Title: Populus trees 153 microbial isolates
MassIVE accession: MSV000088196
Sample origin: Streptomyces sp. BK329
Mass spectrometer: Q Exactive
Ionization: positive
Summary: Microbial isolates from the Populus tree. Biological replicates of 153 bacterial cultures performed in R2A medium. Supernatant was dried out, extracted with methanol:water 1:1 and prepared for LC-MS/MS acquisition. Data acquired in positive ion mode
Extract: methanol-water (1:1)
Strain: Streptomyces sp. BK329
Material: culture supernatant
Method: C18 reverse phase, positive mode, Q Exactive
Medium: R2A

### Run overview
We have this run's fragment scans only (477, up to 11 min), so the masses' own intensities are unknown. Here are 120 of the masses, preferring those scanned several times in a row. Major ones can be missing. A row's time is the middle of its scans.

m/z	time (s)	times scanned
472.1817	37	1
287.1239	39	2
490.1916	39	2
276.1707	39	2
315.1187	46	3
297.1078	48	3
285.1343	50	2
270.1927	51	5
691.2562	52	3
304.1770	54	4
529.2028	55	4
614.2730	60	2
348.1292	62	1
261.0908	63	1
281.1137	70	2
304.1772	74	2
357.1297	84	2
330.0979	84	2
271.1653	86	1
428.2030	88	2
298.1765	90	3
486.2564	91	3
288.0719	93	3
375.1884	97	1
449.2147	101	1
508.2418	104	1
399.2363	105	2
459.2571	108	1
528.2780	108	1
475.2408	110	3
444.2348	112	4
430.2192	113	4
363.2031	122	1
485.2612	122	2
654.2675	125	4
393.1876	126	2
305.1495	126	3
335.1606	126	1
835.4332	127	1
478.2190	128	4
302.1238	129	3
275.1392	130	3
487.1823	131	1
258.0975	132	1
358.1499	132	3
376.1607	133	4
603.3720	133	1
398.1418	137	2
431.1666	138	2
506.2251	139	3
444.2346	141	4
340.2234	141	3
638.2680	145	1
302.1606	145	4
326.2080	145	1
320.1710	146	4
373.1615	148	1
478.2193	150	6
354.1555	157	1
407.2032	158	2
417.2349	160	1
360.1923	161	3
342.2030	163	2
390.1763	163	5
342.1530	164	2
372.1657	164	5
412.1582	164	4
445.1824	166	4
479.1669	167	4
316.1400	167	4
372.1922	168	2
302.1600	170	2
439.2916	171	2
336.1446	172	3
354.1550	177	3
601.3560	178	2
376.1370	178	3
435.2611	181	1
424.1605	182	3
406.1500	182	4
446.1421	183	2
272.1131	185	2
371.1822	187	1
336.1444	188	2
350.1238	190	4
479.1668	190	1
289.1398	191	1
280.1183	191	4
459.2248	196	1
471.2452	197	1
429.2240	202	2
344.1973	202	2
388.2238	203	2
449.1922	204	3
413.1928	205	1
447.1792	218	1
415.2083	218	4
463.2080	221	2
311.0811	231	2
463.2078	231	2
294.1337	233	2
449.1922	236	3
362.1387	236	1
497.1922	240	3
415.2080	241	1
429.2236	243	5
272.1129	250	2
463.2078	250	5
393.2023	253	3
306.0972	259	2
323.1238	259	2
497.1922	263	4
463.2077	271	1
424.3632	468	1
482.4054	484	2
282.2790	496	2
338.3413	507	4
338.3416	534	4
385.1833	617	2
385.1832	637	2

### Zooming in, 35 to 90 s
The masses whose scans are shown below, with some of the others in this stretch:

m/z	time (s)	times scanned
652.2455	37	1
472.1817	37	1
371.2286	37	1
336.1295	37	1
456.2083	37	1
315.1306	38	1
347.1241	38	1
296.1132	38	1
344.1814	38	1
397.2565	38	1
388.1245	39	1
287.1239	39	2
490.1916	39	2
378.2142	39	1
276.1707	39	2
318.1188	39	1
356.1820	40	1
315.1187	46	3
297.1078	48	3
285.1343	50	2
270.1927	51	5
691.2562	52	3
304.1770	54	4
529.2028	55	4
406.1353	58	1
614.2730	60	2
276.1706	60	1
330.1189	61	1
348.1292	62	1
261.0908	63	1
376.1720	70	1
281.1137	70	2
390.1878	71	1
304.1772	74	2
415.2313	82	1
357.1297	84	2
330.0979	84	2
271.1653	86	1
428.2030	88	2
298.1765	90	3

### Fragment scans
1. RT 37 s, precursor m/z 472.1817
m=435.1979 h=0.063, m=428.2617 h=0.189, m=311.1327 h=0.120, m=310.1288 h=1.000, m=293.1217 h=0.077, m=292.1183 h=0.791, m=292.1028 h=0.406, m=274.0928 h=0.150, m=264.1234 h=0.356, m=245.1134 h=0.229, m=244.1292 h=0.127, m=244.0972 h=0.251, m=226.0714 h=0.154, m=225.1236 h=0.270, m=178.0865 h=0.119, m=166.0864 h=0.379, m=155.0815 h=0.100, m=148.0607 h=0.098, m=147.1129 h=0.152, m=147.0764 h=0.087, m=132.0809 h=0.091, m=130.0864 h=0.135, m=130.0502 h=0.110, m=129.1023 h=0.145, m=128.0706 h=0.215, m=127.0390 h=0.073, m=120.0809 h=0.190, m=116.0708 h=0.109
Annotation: The ion is C21H30NO11+. Another ion of the same compound would help confirm this. (p = 0.97).
Peak assignments:
- 116.0708: C5H10NO2+
- 127.0390: C6H7O3+
- 128.0706: C6H10NO2+
- 130.0502: C5H8NO3+
- 130.0864: C6H12NO2+
- 132.0809: C9H10N+
- 148.0607: C5H10NO4+
- 166.0864: C9H12NO2+
- 178.0865: C10H12NO2+
- 226.0714: C10H12NO5+
- 244.0972: C14H14NO3+
- 264.1234: C14H18NO4+
- 274.0928: C11H16NO7+
- 292.1028: C11H18NO8+
- 292.1183: C15H18NO5+
- 310.1288: C15H20NO6+

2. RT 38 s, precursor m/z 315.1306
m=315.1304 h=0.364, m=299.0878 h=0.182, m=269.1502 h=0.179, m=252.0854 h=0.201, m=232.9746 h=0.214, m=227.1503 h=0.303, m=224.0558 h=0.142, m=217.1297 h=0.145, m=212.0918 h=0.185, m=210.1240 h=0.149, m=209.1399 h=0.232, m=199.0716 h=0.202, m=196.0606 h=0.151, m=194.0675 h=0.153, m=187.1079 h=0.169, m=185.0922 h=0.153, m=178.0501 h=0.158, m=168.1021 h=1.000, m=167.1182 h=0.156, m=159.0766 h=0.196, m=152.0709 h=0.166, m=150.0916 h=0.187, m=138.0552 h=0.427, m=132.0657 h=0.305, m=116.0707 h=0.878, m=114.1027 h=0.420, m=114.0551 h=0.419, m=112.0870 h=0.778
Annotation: Ion formula probably C12H19N4O6+. (p = 0.56).
Peak assignments:
- 112.0870: C5H10N3+
- 114.0551: C5H8NO2+
- 114.1027: C5H12N3+
- 116.0707: C5H10NO2+
- 132.0657: C5H10NO3+
- 138.0552: C7H8NO2+
- 150.0916: C9H12NO+
- 152.0709: C8H10NO2+
- 159.0766: C6H11N2O3+
- 167.1182: C9H15N2O+
- 168.1021: C9H14NO2+
- 178.0501: C9H8NO3+
- 185.0922: C8H13N2O3+
- 187.1079: C8H15N2O3+
- 196.0606: C9H10NO4+
- 199.0716: C8H11N2O4+
- 209.1399: C10H17N4O+
- 210.1240: C10H16N3O2+
- 212.0918: C10H14NO4+
- 217.1297: C8H17N4O3+ loss of C4H2O3
- 224.0558: C10H10NO5+ loss of C2H9N3O
- 227.1503: C10H19N4O2+ loss of C2O4
- 252.0854: C10H12N4O4+•
- 315.1304: C12H19N4O6+ (precursor)

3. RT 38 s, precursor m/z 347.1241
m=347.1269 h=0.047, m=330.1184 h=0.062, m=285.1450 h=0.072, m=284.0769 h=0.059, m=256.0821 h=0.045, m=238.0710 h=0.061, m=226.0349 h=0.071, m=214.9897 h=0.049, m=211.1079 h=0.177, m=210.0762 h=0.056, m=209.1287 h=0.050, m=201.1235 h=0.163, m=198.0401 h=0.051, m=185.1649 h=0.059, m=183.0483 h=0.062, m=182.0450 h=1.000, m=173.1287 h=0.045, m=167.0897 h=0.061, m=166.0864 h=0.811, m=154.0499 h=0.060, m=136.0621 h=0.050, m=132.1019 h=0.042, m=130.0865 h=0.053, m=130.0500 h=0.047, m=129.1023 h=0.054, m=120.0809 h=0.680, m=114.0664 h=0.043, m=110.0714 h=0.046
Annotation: Ion formula probably C17H19N2O6+. Another ion of the same compound would help confirm this. (p = 0.54).
Peak assignments:
- 129.1023: C6H13N2O+
- 130.0500: C5H8NO3+
- 130.0865: C6H12NO2+
- 154.0499: C7H8NO3+
- 166.0864: C9H12NO2+
- 182.0450: C8H8NO4+
- 198.0401: C8H8NO5+
- 210.0762: C10H12NO4+
- 211.1079: C10H15N2O3+
- 226.0349: C9H8NO6+
- 238.0710: C11H12NO5+
- 256.0821: C11H14NO6+ loss of C6H5N
- 347.1269: C17H19N2O6+ (precursor)

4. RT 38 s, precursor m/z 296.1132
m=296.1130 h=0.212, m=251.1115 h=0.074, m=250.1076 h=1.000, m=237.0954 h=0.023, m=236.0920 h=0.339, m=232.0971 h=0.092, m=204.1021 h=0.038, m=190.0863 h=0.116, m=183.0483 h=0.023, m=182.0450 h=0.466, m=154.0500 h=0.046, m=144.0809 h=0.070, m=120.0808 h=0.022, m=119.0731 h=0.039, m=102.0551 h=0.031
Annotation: Tentatively 2-[[(1R)-1-carboxy-2-phenylethyl]amino]pentanedioic acid, O=C(O)CCC(NC(Cc1ccccc1)C(=O)O)C(=O)O (C14H17NO6, [M+H]+). (p = 0.56). Likely class: Carboxylic acids and derivatives.
Peak assignments:
- 144.0809: C10H10N+
- 154.0500: C7H8NO3+
- 182.0450: C8H8NO4+
- 190.0863: C11H12NO2+
- 232.0971: C13H14NO3+ loss of CH2O2 + H2O
- 236.0920: C12H14NO4+ loss of C2H4O2
- 250.1076: C13H16NO4+ loss of CH2O2
- 296.1130: C14H18NO6+ (precursor)
Ranked candidates for C14H17NO6 [M+H]+:
- 2-[[(1R)-1-carboxy-2-phenylethyl]amino]pentanedioic acid, O=C(O)CCC(NC(Cc1ccccc1)C(=O)O)C(=O)O 0.56
- 2-[(1-carboxy-3-phenylpropyl)amino]butanedioic acid, O=C(O)CC(NC(CCc1ccccc1)C(=O)O)C(=O)O 0.04
- none of these 0.40

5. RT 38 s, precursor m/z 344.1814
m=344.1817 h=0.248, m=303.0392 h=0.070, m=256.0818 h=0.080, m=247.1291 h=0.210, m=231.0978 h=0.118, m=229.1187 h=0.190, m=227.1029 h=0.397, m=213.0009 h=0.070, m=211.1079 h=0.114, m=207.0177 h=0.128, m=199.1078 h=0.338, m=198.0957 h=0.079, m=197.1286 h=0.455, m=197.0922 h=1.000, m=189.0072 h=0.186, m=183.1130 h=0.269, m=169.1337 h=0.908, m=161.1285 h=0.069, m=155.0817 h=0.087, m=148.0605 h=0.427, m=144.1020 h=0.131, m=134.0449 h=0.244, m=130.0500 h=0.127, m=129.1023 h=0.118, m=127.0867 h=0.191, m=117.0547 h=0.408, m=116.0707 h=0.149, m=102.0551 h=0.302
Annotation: Ion C15H26N3O6+, likely [M+H]+ of C15H25N3O6; structure open. A better scan would help confirm this. (p = 0.84).
Peak assignments:
- 102.0551: C4H8NO2+
- 116.0707: C5H10NO2+
- 117.0547: C5H9O3+
- 127.0867: C6H11N2O+
- 129.1023: C6H13N2O+
- 130.0500: C5H8NO3+
- 134.0449: C4H8NO4+
- 144.1020: C7H14NO2+
- 148.0605: C5H10NO4+
- 155.0817: C7H11N2O2+
- 161.1285: C7H17N2O2+
- 169.1337: C9H17N2O+
- 183.1130: C9H15N2O2+
- 197.0922: C9H13N2O3+
- 197.1286: C10H17N2O2+
- 199.1078: C9H15N2O3+
- 211.1079: C10H15N2O3+
- 227.1029: C10H15N2O4+
- 229.1187: C10H17N2O4+
- 231.0978: C9H15N2O5+
- 247.1291: C10H19N2O5+ loss of C5H7NO
- 256.0818: C11H14NO6+ loss of C4H12N2
- 344.1817: C15H26N3O6+ (precursor)

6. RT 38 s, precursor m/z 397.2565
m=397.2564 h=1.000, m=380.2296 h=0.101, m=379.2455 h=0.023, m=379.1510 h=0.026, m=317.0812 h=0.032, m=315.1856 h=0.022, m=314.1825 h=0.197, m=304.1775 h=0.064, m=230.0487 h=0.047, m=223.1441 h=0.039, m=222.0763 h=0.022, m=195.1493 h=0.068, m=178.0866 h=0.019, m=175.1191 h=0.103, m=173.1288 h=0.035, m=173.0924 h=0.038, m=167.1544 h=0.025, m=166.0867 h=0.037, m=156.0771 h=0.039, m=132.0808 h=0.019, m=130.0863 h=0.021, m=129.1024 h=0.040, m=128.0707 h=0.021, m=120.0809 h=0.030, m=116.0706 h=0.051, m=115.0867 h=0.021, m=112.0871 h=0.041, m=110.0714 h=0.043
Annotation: Ion formula probably C18H33N6O4+. (p = 0.64).
Peak assignments:
- 110.0714: C5H8N3+
- 112.0871: C5H10N3+
- 115.0867: C5H11N2O+
- 116.0706: C5H10NO2+
- 128.0707: C6H10NO2+
- 129.1024: C6H13N2O+
- 130.0863: C6H12NO2+
- 132.0808: C9H10N+
- 156.0771: C6H10N3O2+
- 166.0867: C9H12NO2+
- 167.1544: C10H19N2+
- 173.0924: C7H13N2O3+
- 173.1288: C8H17N2O2+
- 175.1191: C6H15N4O2+
- 178.0866: C10H12NO2+
- 195.1493: C11H19N2O+
- 222.0763: C11H12NO4+
- 223.1441: C12H19N2O2+
- 304.1775: C15H22N5O2+
- 314.1825: C13H24N5O4+ loss of C5H9N
- 379.2455: C18H31N6O3+ loss of H2O
- 380.2296: C18H30N5O4+ loss of NH3
- 397.2564: C18H33N6O4+ (precursor)

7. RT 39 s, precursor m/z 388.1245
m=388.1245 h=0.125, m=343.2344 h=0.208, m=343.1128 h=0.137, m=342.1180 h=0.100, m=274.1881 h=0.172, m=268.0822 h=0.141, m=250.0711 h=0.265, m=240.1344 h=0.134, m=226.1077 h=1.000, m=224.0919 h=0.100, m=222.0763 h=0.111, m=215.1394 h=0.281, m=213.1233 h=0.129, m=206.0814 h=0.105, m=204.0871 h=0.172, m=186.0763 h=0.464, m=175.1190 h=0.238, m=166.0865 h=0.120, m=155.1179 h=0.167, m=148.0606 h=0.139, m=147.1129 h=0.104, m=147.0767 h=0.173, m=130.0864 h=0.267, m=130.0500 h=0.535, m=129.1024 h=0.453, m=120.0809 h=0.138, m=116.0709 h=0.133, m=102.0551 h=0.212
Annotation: Ion formula probably C16H22NO10+. Another ion of the same compound would help confirm this. (p = 0.77).
Peak assignments:
- 102.0551: C4H8NO2+
- 116.0709: C5H10NO2+
- 130.0500: C5H8NO3+
- 130.0864: C6H12NO2+
- 148.0606: C5H10NO4+
- 166.0865: C9H12NO2+
- 186.0763: C8H12NO4+
- 204.0871: C8H14NO5+
- 206.0814: C11H12NO3+
- 222.0763: C11H12NO4+
- 224.0919: C11H14NO4+
- 226.1077: C11H16NO4+
- 250.0711: C12H12NO5+
- 268.0822: C12H14NO6+
- 342.1180: C15H20NO8+ loss of CH2O2
- 388.1245: C16H22NO10+ (precursor)

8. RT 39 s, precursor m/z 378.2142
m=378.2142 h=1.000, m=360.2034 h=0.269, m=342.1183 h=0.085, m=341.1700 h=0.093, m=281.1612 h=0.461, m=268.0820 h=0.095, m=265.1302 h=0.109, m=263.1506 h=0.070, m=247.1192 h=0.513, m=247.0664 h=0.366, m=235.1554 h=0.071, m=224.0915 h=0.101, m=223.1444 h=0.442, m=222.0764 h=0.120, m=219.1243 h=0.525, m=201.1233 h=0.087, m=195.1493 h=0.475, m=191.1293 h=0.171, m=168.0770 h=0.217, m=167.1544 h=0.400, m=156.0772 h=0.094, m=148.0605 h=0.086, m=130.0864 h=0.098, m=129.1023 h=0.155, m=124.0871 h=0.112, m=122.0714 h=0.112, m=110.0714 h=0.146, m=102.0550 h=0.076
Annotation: Ion formula probably C18H28N5O4+. (p = 0.89).
Peak assignments:
- 102.0550: C4H8NO2+
- 110.0714: C5H8N3+
- 122.0714: C6H8N3+
- 124.0871: C6H10N3+
- 129.1023: C6H13N2O+
- 130.0864: C6H12NO2+
- 148.0605: C5H10NO4+
- 156.0772: C6H10N3O2+
- 167.1544: C10H19N2+
- 168.0770: C7H10N3O2+
- 191.1293: C10H15N4+
- 195.1493: C11H19N2O+
- 201.1233: C9H17N2O3+
- 219.1243: C11H15N4O+
- 222.0764: C11H12NO4+
- 223.1444: C12H19N2O2+
- 224.0915: C11H14NO4+
- 235.1554: C12H19N4O+
- 247.1192: C12H15N4O2+
- 263.1506: C13H19N4O2+
- 265.1302: C12H17N4O3+
- 281.1612: C13H21N4O3+ loss of C5H7NO
- 360.2034: C18H26N5O3+ loss of H2O
- 378.2142: C18H28N5O4+ (precursor)

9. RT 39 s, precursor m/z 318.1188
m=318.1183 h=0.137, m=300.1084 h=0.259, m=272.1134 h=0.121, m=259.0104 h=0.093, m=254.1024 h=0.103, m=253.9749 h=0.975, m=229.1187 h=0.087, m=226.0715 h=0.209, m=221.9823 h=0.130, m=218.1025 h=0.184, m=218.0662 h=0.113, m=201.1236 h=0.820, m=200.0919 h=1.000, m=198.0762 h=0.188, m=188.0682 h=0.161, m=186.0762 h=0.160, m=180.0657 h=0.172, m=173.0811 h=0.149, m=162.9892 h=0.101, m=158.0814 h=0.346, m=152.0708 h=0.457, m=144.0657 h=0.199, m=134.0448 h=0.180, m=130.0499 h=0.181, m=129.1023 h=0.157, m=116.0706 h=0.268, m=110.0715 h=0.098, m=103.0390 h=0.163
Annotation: Ion C13H20NO8+, likely [M+H]+ of C13H19NO8; structure open. (p = 0.88).
Peak assignments:
- 103.0390: C4H7O3+
- 116.0706: C5H10NO2+
- 130.0499: C5H8NO3+
- 134.0448: C4H8NO4+
- 144.0657: C6H10NO3+
- 152.0708: C8H10NO2+
- 158.0814: C7H12NO3+
- 173.0811: C8H13O4+
- 180.0657: C9H10NO3+
- 186.0762: C8H12NO4+
- 198.0762: C9H12NO4+
- 200.0919: C9H14NO4+
- 218.0662: C8H12NO6+
- 218.1025: C9H16NO5+
- 226.0715: C10H12NO5+ loss of C3H8O3
- 254.1024: C12H16NO5+ loss of CH2O2 + H2O
- 272.1134: C12H18NO6+ loss of CH2O2
- 300.1084: C13H18NO7+ loss of H2O
- 318.1183: C13H20NO8+ (precursor)

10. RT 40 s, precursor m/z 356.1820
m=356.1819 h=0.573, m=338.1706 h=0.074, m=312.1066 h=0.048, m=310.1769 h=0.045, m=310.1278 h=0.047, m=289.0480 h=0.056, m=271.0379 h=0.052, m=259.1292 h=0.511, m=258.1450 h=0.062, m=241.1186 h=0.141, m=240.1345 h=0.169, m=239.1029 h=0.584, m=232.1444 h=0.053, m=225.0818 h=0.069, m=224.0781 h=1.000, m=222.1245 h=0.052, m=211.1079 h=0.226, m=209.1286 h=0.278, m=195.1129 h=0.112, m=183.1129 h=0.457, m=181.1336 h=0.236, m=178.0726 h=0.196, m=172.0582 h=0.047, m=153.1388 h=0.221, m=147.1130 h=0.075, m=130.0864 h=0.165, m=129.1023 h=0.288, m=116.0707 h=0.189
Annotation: Ion C16H26N3O6+, likely [M+H]+ of C16H25N3O6; structure open. (p = 0.97).
Peak assignments:
- 116.0707: C5H10NO2+
- 129.1023: C6H13N2O+
- 130.0864: C6H12NO2+
- 147.1130: C6H15N2O2+
- 153.1388: C9H17N2+
- 181.1336: C10H17N2O+
- 183.1129: C9H15N2O2+
- 195.1129: C10H15N2O2+
- 209.1286: C11H17N2O2+
- 211.1079: C10H15N2O3+
- 222.1245: C11H16N3O2+
- 232.1444: C13H18N3O+
- 239.1029: C11H15N2O4+
- 240.1345: C11H18N3O3+
- 241.1186: C11H17N2O4+
- 258.1450: C11H20N3O4+ loss of C5H6O2
- 259.1292: C11H19N2O5+ loss of C5H7NO
- 310.1278: C15H20NO6+ loss of CH6N2
- 310.1769: C15H24N3O4+ loss of CH2O2
- 338.1706: C16H24N3O5+ loss of H2O
- 356.1819: C16H26N3O6+ (precursor)

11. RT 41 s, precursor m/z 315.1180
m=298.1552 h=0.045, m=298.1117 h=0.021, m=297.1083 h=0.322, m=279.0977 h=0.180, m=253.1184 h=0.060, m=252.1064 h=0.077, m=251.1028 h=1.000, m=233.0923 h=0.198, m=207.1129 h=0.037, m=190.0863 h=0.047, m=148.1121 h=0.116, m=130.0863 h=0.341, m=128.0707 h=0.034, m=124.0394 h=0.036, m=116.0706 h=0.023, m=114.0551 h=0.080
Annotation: The ion is C13H19N2O7+. (p = 0.98).
Peak assignments:
- 114.0551: C5H8NO2+
- 130.0863: C6H12NO2+
- 148.1121: C10H14N+
- 190.0863: C11H12NO2+
- 233.0923: C12H13N2O3+
- 251.1028: C12H15N2O4+ loss of CH2O2 + H2O
- 253.1184: C12H17N2O4+ loss of CH2O3
- 279.0977: C13H15N2O5+ loss of 2 H2O
- 297.1083: C13H17N2O6+ loss of H2O

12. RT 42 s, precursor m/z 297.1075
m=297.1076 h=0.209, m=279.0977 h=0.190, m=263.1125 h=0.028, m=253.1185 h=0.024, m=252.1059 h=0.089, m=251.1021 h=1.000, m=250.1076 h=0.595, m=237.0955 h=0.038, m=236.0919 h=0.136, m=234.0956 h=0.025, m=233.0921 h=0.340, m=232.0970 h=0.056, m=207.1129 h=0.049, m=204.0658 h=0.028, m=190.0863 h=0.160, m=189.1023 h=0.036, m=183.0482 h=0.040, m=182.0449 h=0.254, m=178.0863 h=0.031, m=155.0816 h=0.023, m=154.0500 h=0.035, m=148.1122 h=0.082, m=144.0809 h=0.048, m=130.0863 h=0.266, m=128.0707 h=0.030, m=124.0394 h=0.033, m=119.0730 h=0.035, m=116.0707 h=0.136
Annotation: Ion C13H17N2O6+, likely [M+H]+ of C13H16N2O6; structure open. (p = 0.90).
Peak assignments:
- 116.0707: C5H10NO2+
- 130.0863: C6H12NO2+
- 144.0809: C10H10N+
- 148.1122: C10H14N+
- 182.0449: C8H8NO4+
- 190.0863: C11H12NO2+
- 207.1129: C11H15N2O2+ loss of C2H2O4
- 233.0921: C12H13N2O3+ loss of CH2O2 + H2O
- 236.0919: C12H14NO4+ loss of CH3NO2
- 251.1021: C12H15N2O4+ loss of CH2O2
- 279.0977: C13H15N2O5+ loss of H2O
- 297.1076: C13H17N2O6+ (precursor)

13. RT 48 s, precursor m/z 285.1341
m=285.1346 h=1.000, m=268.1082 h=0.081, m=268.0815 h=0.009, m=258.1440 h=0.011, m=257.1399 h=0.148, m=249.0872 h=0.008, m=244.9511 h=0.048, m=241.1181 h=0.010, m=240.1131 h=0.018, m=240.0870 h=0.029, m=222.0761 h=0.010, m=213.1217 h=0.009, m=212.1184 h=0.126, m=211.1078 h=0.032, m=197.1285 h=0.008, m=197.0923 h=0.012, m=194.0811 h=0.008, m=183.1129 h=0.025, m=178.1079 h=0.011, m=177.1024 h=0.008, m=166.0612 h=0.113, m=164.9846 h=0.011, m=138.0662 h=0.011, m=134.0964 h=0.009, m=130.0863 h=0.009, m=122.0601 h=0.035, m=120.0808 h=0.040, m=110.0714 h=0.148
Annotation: [M+H]+ of C15H16N4O2; a weak lead is CYCLO(-HIS-PHE), O=C1NC(Cc2cnc[nH]2)C(=O)NC1Cc1ccccc1 or something close to it. (p = 0.63). Likely class: Carboxylic acids and derivatives.
Peak assignments:
- 110.0714: C5H8N3+
- 122.0601: C7H8NO+
- 130.0863: C6H12NO2+
- 134.0964: C9H12N+
- 138.0662: C6H8N3O+
- 166.0612: C7H8N3O2+
- 177.1024: C10H13N2O+
- 212.1184: C13H14N3+ loss of C2H3NO2
- 240.1131: C14H14N3O+ loss of CH3NO
- 257.1399: C14H17N4O+ loss of CO
- 268.1082: C15H14N3O2+ loss of NH3
- 285.1346: C15H17N4O2+ (precursor)

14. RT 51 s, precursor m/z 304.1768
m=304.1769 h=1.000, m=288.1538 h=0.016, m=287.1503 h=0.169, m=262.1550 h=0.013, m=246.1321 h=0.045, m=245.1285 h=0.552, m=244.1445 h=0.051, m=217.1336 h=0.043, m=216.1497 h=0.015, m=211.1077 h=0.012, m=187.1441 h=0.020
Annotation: Likely N=C(N)NCCCC1NC(=O)C(Cc2ccccc2)NC1=O or a close isomer (C15H21N5O2, [M+H]+). (p = 0.74).
Peak assignments:
- 217.1336: C13H17N2O+ loss of C2H5N3O
- 244.1445: C14H18N3O+ loss of CH4N2O
- 245.1285: C14H17N2O2+ loss of CH5N3
- 287.1503: C15H19N4O2+ loss of NH3
- 304.1769: C15H22N5O2+ (precursor)

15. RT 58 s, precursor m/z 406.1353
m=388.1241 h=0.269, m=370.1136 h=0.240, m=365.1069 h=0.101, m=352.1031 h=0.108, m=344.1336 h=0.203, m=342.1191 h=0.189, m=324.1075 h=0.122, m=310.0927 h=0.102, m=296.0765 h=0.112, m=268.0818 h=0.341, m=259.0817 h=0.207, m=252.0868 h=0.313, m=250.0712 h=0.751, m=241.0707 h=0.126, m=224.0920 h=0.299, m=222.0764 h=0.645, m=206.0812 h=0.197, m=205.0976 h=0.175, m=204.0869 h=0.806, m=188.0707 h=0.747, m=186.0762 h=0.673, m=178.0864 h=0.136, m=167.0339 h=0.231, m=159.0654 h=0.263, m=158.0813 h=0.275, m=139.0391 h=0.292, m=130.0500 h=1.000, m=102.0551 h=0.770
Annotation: Ion C16H24NO11+, likely [M+H]+ of C16H23NO11; structure open. (p = 0.93).
Peak assignments:
- 102.0551: C4H8NO2+
- 130.0500: C5H8NO3+
- 139.0391: C7H7O3+
- 158.0813: C7H12NO3+
- 159.0654: C7H11O4+
- 167.0339: C8H7O4+
- 178.0864: C10H12NO2+
- 186.0762: C8H12NO4+
- 188.0707: C11H10NO2+
- 204.0869: C8H14NO5+
- 206.0812: C11H12NO3+
- 222.0764: C11H12NO4+
- 224.0920: C11H14NO4+
- 241.0707: C11H13O6+
- 252.0868: C12H14NO5+
- 259.0817: C11H15O7+
- 268.0818: C12H14NO6+
- 296.0765: C13H14NO7+
- 310.0927: C14H16NO7+
- 324.1075: C15H18NO7+
- 342.1191: C15H20NO8+ loss of CH2O2 + H2O
- 344.1336: C15H22NO8+ loss of CH2O3
- 352.1031: C16H18NO8+ loss of 3 H2O
- 365.1069: C14H21O11+ loss of C2H3N
- 370.1136: C16H20NO9+ loss of 2 H2O
- 388.1241: C16H22NO10+ loss of H2O

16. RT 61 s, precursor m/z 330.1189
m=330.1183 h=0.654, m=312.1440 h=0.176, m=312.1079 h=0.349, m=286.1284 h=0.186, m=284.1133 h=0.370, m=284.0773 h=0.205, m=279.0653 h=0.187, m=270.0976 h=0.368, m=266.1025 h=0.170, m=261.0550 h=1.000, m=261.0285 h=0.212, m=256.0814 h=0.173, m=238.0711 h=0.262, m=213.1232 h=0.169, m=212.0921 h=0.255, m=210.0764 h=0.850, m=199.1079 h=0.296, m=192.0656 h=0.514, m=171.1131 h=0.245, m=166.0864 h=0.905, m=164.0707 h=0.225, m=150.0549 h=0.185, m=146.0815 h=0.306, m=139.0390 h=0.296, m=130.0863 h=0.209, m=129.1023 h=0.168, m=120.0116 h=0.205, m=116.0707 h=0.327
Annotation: The ion is C14H20NO8+. (p = 1.00).
Peak assignments:
- 116.0707: C5H10NO2+
- 130.0863: C6H12NO2+
- 139.0390: C7H7O3+
- 146.0815: C6H12NO3+
- 150.0549: C8H8NO2+
- 164.0707: C9H10NO2+
- 166.0864: C9H12NO2+
- 192.0656: C10H10NO3+
- 210.0764: C10H12NO4+
- 212.0921: C10H14NO4+
- 238.0711: C11H12NO5+ loss of C3H8O3
- 256.0814: C11H14NO6+ loss of C3H6O2
- 266.1025: C13H16NO5+ loss of CH2O2 + H2O
- 270.0976: C12H16NO6+ loss of C2H4O2
- 284.0773: C12H14NO7+ loss of C2H6O
- 284.1133: C13H18NO6+ loss of CH2O2
- 286.1284: C13H20NO6+ loss of CO2
- 312.1079: C14H18NO7+ loss of H2O
- 330.1183: C14H20NO8+ (precursor)

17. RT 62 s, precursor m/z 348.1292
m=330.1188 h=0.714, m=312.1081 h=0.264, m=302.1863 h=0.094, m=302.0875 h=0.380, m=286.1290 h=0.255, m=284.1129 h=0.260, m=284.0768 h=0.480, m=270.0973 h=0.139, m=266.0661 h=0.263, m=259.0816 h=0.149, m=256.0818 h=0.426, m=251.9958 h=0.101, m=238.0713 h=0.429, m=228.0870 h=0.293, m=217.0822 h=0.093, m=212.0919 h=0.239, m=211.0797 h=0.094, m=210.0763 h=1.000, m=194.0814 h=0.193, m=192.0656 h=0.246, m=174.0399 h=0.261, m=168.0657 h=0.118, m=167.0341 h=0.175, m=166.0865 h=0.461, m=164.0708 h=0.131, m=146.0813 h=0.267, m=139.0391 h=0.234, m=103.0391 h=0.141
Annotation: The ion is C14H22NO9+. (p = 1.00).
Peak assignments:
- 103.0391: C4H7O3+
- 139.0391: C7H7O3+
- 146.0813: C6H12NO3+
- 164.0708: C9H10NO2+
- 166.0865: C9H12NO2+
- 167.0341: C8H7O4+
- 168.0657: C8H10NO3+
- 174.0399: C6H8NO5+
- 194.0814: C10H12NO3+
- 210.0763: C10H12NO4+
- 212.0919: C10H14NO4+
- 228.0870: C10H14NO5+
- 238.0713: C11H12NO5+
- 256.0818: C11H14NO6+ loss of C3H8O3
- 259.0816: C11H15O7+ loss of C3H7NO2
- 266.0661: C12H12NO6+
- 270.0973: C12H16NO6+ loss of C2H6O3
- 284.0768: C12H14NO7+
- 284.1129: C13H18NO6+ loss of CH2O2 + H2O
- 286.1290: C13H20NO6+ loss of CH2O3
- 302.0875: C12H16NO8+ loss of C2H6O
- 312.1081: C14H18NO7+ loss of 2 H2O
- 330.1188: C14H20NO8+ loss of H2O

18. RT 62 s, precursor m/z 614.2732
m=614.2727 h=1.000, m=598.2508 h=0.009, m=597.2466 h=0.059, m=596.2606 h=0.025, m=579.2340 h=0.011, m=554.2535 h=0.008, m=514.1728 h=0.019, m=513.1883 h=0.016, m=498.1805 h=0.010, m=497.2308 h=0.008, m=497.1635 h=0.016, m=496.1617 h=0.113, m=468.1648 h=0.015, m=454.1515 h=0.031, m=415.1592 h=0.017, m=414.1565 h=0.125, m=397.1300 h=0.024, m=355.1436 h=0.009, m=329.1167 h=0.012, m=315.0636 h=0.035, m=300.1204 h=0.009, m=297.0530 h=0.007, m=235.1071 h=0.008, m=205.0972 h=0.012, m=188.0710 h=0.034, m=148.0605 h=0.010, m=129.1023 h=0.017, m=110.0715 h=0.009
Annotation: Tentative formulas, best first: C31H40N3O10+ 0.11. Precursor loses NH3 to 597.2466. Small ions: 148.0605 C5H10NO4+, 129.1023 C6H13N2O+, 110.0715 C5H8N3+.

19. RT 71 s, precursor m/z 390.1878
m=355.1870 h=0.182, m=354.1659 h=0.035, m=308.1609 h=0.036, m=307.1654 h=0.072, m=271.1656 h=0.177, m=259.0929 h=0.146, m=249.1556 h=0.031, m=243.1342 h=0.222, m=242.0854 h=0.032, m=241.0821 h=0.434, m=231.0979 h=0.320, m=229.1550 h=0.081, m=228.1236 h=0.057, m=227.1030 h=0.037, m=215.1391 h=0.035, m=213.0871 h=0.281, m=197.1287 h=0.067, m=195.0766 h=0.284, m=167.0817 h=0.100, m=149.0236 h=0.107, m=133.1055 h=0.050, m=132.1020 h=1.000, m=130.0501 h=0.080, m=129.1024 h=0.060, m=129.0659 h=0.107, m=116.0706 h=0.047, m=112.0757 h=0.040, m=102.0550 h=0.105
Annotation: [M+H]+ of C16H27N3O8; a weak lead is Glu-Ile-Glu, CCC(C)C(NC(=O)C(N)CCC(=O)O)C(=O)NC(CCC(=O)O)C(=O)O or something close to it. (p = 0.51).
Peak assignments:
- 102.0550: C4H8NO2+
- 112.0757: C6H10NO+
- 116.0706: C5H10NO2+
- 129.0659: C5H9N2O2+
- 129.1024: C6H13N2O+
- 130.0501: C5H8NO3+
- 132.1020: C6H14NO2+
- 149.0236: C8H5O3+
- 167.0817: C8H11N2O2+
- 195.0766: C9H11N2O3+
- 197.1287: C10H17N2O2+
- 213.0871: C9H13N2O4+
- 228.1236: C11H18NO4+
- 229.1550: C11H21N2O3+
- 231.0979: C9H15N2O5+
- 241.0821: C10H13N2O5+
- 243.1342: C11H19N2O4+
- 259.0929: C10H15N2O6+
- 271.1656: C13H23N2O4+

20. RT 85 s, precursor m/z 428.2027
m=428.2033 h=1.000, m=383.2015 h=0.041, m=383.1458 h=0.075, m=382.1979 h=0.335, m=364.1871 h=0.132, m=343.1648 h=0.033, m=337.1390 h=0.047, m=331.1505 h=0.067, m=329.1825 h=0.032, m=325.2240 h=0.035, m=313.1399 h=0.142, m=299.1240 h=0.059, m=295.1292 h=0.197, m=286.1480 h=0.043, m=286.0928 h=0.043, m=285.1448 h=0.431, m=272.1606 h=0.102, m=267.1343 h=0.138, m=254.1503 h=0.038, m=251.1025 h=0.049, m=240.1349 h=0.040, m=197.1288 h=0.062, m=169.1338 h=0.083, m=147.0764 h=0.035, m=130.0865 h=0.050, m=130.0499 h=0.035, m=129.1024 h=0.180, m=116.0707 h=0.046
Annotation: Ion formula probably C19H30N3O8+. (p = 0.82).
Peak assignments:
- 116.0707: C5H10NO2+
- 129.1024: C6H13N2O+
- 130.0499: C5H8NO3+
- 130.0865: C6H12NO2+
- 147.0764: C5H11N2O3+
- 169.1338: C9H17N2O+
- 197.1288: C10H17N2O2+
- 240.1349: C11H18N3O3+
- 251.1025: C12H15N2O4+
- 254.1503: C12H20N3O3+
- 267.1343: C13H19N2O4+
- 272.1606: C12H22N3O4+
- 285.1448: C13H21N2O5+
- 286.0928: C12H16NO7+
- 295.1292: C14H19N2O5+
- 299.1240: C13H19N2O6+
- 313.1399: C14H21N2O6+
- 331.1505: C14H23N2O7+ loss of C5H7NO
- 337.1390: C16H21N2O6+ loss of C3H9NO2
- 364.1871: C18H26N3O5+ loss of CH2O2 + H2O
- 382.1979: C18H28N3O6+ loss of CH2O2
- 383.1458: C17H23N2O8+ loss of C2H7N
- 428.2033: C19H30N3O8+ (precursor)

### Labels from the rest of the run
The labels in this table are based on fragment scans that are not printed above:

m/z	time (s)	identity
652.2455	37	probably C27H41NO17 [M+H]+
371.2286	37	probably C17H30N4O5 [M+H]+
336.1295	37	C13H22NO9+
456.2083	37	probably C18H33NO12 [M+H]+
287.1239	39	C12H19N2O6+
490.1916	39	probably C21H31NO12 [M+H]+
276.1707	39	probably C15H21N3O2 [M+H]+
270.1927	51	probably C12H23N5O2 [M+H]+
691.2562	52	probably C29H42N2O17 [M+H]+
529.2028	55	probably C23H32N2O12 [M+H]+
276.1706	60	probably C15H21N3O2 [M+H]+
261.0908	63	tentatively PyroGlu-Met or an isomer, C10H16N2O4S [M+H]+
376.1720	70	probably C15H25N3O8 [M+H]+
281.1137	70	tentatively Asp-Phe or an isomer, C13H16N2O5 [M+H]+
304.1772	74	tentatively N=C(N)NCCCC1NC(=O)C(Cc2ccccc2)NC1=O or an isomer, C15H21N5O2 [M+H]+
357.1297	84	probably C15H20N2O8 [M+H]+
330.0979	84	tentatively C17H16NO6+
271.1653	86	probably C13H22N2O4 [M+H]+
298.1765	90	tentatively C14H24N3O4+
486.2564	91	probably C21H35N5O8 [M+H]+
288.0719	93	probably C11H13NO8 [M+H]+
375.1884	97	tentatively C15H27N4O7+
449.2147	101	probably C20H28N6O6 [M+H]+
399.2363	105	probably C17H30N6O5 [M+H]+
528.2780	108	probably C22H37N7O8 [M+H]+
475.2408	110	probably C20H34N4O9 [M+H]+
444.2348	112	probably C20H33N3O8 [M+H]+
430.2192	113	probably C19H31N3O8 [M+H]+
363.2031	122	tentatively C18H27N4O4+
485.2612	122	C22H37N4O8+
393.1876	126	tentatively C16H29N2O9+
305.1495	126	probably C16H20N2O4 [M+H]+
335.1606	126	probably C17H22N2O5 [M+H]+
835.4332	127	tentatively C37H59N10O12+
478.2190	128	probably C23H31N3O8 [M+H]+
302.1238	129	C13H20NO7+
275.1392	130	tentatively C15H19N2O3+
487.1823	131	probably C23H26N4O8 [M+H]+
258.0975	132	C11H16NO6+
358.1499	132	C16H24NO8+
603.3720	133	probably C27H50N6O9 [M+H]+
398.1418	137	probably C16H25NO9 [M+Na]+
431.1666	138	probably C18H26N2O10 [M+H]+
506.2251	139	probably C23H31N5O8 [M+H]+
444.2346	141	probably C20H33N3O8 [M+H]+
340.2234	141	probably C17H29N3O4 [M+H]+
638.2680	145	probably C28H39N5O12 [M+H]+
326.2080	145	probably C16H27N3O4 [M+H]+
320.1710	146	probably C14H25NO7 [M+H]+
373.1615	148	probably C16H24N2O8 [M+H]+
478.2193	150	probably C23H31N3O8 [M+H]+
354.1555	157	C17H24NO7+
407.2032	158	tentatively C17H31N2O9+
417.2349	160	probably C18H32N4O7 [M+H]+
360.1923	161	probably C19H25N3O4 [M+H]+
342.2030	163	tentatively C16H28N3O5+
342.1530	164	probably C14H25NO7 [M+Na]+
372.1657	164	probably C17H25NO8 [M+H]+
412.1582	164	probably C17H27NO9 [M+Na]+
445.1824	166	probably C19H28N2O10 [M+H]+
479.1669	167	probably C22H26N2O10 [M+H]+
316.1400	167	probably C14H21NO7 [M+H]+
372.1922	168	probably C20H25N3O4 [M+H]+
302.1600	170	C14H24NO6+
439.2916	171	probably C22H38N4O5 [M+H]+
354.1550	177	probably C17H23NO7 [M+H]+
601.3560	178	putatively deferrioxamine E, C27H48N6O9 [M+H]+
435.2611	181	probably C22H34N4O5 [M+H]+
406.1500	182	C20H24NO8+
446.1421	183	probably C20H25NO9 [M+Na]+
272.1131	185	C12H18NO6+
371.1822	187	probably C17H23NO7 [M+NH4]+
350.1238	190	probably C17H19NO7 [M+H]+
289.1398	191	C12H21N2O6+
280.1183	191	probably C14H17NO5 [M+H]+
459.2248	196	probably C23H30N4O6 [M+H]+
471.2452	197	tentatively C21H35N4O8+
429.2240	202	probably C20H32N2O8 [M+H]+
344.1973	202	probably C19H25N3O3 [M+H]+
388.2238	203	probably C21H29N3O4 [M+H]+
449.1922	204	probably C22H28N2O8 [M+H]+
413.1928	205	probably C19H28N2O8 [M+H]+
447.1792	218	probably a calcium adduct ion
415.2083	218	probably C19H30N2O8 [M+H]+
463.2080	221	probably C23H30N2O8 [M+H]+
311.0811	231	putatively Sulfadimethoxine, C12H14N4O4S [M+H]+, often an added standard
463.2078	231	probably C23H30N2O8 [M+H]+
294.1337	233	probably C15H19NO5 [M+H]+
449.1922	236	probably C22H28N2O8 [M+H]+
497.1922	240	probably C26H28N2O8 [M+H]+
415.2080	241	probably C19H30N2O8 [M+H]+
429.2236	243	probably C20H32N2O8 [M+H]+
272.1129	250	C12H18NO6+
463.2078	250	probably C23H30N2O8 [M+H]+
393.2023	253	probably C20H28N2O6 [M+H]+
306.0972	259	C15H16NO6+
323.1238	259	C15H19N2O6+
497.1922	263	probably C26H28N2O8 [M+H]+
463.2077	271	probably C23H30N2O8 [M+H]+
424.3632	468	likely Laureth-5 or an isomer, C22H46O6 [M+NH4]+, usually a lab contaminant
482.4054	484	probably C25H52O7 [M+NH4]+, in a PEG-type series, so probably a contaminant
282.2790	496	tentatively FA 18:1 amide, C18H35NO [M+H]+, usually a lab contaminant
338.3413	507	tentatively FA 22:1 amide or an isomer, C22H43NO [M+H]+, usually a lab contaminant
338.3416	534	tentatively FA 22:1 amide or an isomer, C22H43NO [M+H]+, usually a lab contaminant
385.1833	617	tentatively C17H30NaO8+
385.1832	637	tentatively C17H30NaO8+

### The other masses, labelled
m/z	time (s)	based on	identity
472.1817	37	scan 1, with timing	probably [M+H-H2O]+ of the molecule that gives 490.1916 (C21H31NO12)
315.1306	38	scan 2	tentatively C12H19N4O6+
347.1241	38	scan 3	tentatively C17H19N2O6+
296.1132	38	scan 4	tentatively 2-[[(1R)-1-carboxy-2-phenylethyl]amino]pentanedioic acid, C14H17NO6 [M+H]+
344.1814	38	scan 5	probably C15H25N3O6 [M+H]+
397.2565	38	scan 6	tentatively C18H33N6O4+
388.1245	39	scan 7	tentatively C16H22NO10+
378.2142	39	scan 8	tentatively C18H28N5O4+
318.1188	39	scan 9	probably C13H19NO8 [M+H]+
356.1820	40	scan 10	probably C16H25N3O6 [M+H]+
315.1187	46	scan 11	C13H19N2O7+
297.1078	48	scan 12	probably C13H16N2O6 [M+H]+
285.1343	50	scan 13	tentatively CYCLO(-HIS-PHE) or an isomer, C15H16N4O2 [M+H]+
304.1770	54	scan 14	likely N=C(N)NCCCC1NC(=O)C(Cc2ccccc2)NC1=O or an isomer, C15H21N5O2 [M+H]+
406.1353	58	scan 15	probably C16H23NO11 [M+H]+
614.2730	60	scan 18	unknown
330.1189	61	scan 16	C14H20NO8+
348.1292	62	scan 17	C14H22NO9+
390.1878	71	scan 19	tentatively Glu-Ile-Glu or an isomer, C16H27N3O8 [M+H]+
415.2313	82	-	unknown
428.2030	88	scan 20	tentatively C19H30N3O8+
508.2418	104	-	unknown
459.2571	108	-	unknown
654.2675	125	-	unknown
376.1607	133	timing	probably [M+H]+ of the molecule that gives 398.1418 (C16H25NO9)
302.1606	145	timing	probably [M+H-H2O]+ of the molecule that gives 320.1710 (C14H25NO7)
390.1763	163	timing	probably [M+H]+ of the molecule that gives 412.1582 (C17H27NO9)
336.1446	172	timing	probably [M+H-H2O]+ of the molecule that gives 354.1550 (C17H23NO7)
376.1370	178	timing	probably [M+Na]+ of the molecule that gives 354.1550 (C17H23NO7)
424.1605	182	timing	probably [M+H]+ of the molecule that gives 446.1421 (C20H25NO9)
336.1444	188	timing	probably [M+H-H2O]+ of the molecule that gives 371.1822 (C17H23NO7)
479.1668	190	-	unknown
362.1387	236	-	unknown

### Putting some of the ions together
- At 39 s, 2 masses probably come from one molecule, C21H31NO12: 490.1916 [M+H]+ and 472.1817 [M+H-H2O]+.
- At 137 s, 2 masses probably come from one molecule, C16H25NO9: 398.1418 [M+Na]+ and 376.1607 [M+H]+.
- At 146 s, 2 masses probably come from one molecule, C14H25NO7: 320.1710 [M+H]+ and 302.1606 [M+H-H2O]+.
- At 164 s, 2 masses probably come from one molecule, C17H27NO9: 412.1582 [M+Na]+ and 390.1763 [M+H]+.
- At 177 s, 3 masses probably come from one molecule, C17H23NO7: 354.1550 [M+H]+, 376.1370 [M+Na]+ and 336.1446 [M+H-H2O]+.
- At 183 s, 2 masses probably come from one molecule, C20H25NO9: 446.1421 [M+Na]+ and 424.1605 [M+H]+.
- At 187 s, 2 masses probably come from one molecule, C17H23NO7: 371.1822 [M+NH4]+ and 336.1444 [M+H-H2O]+.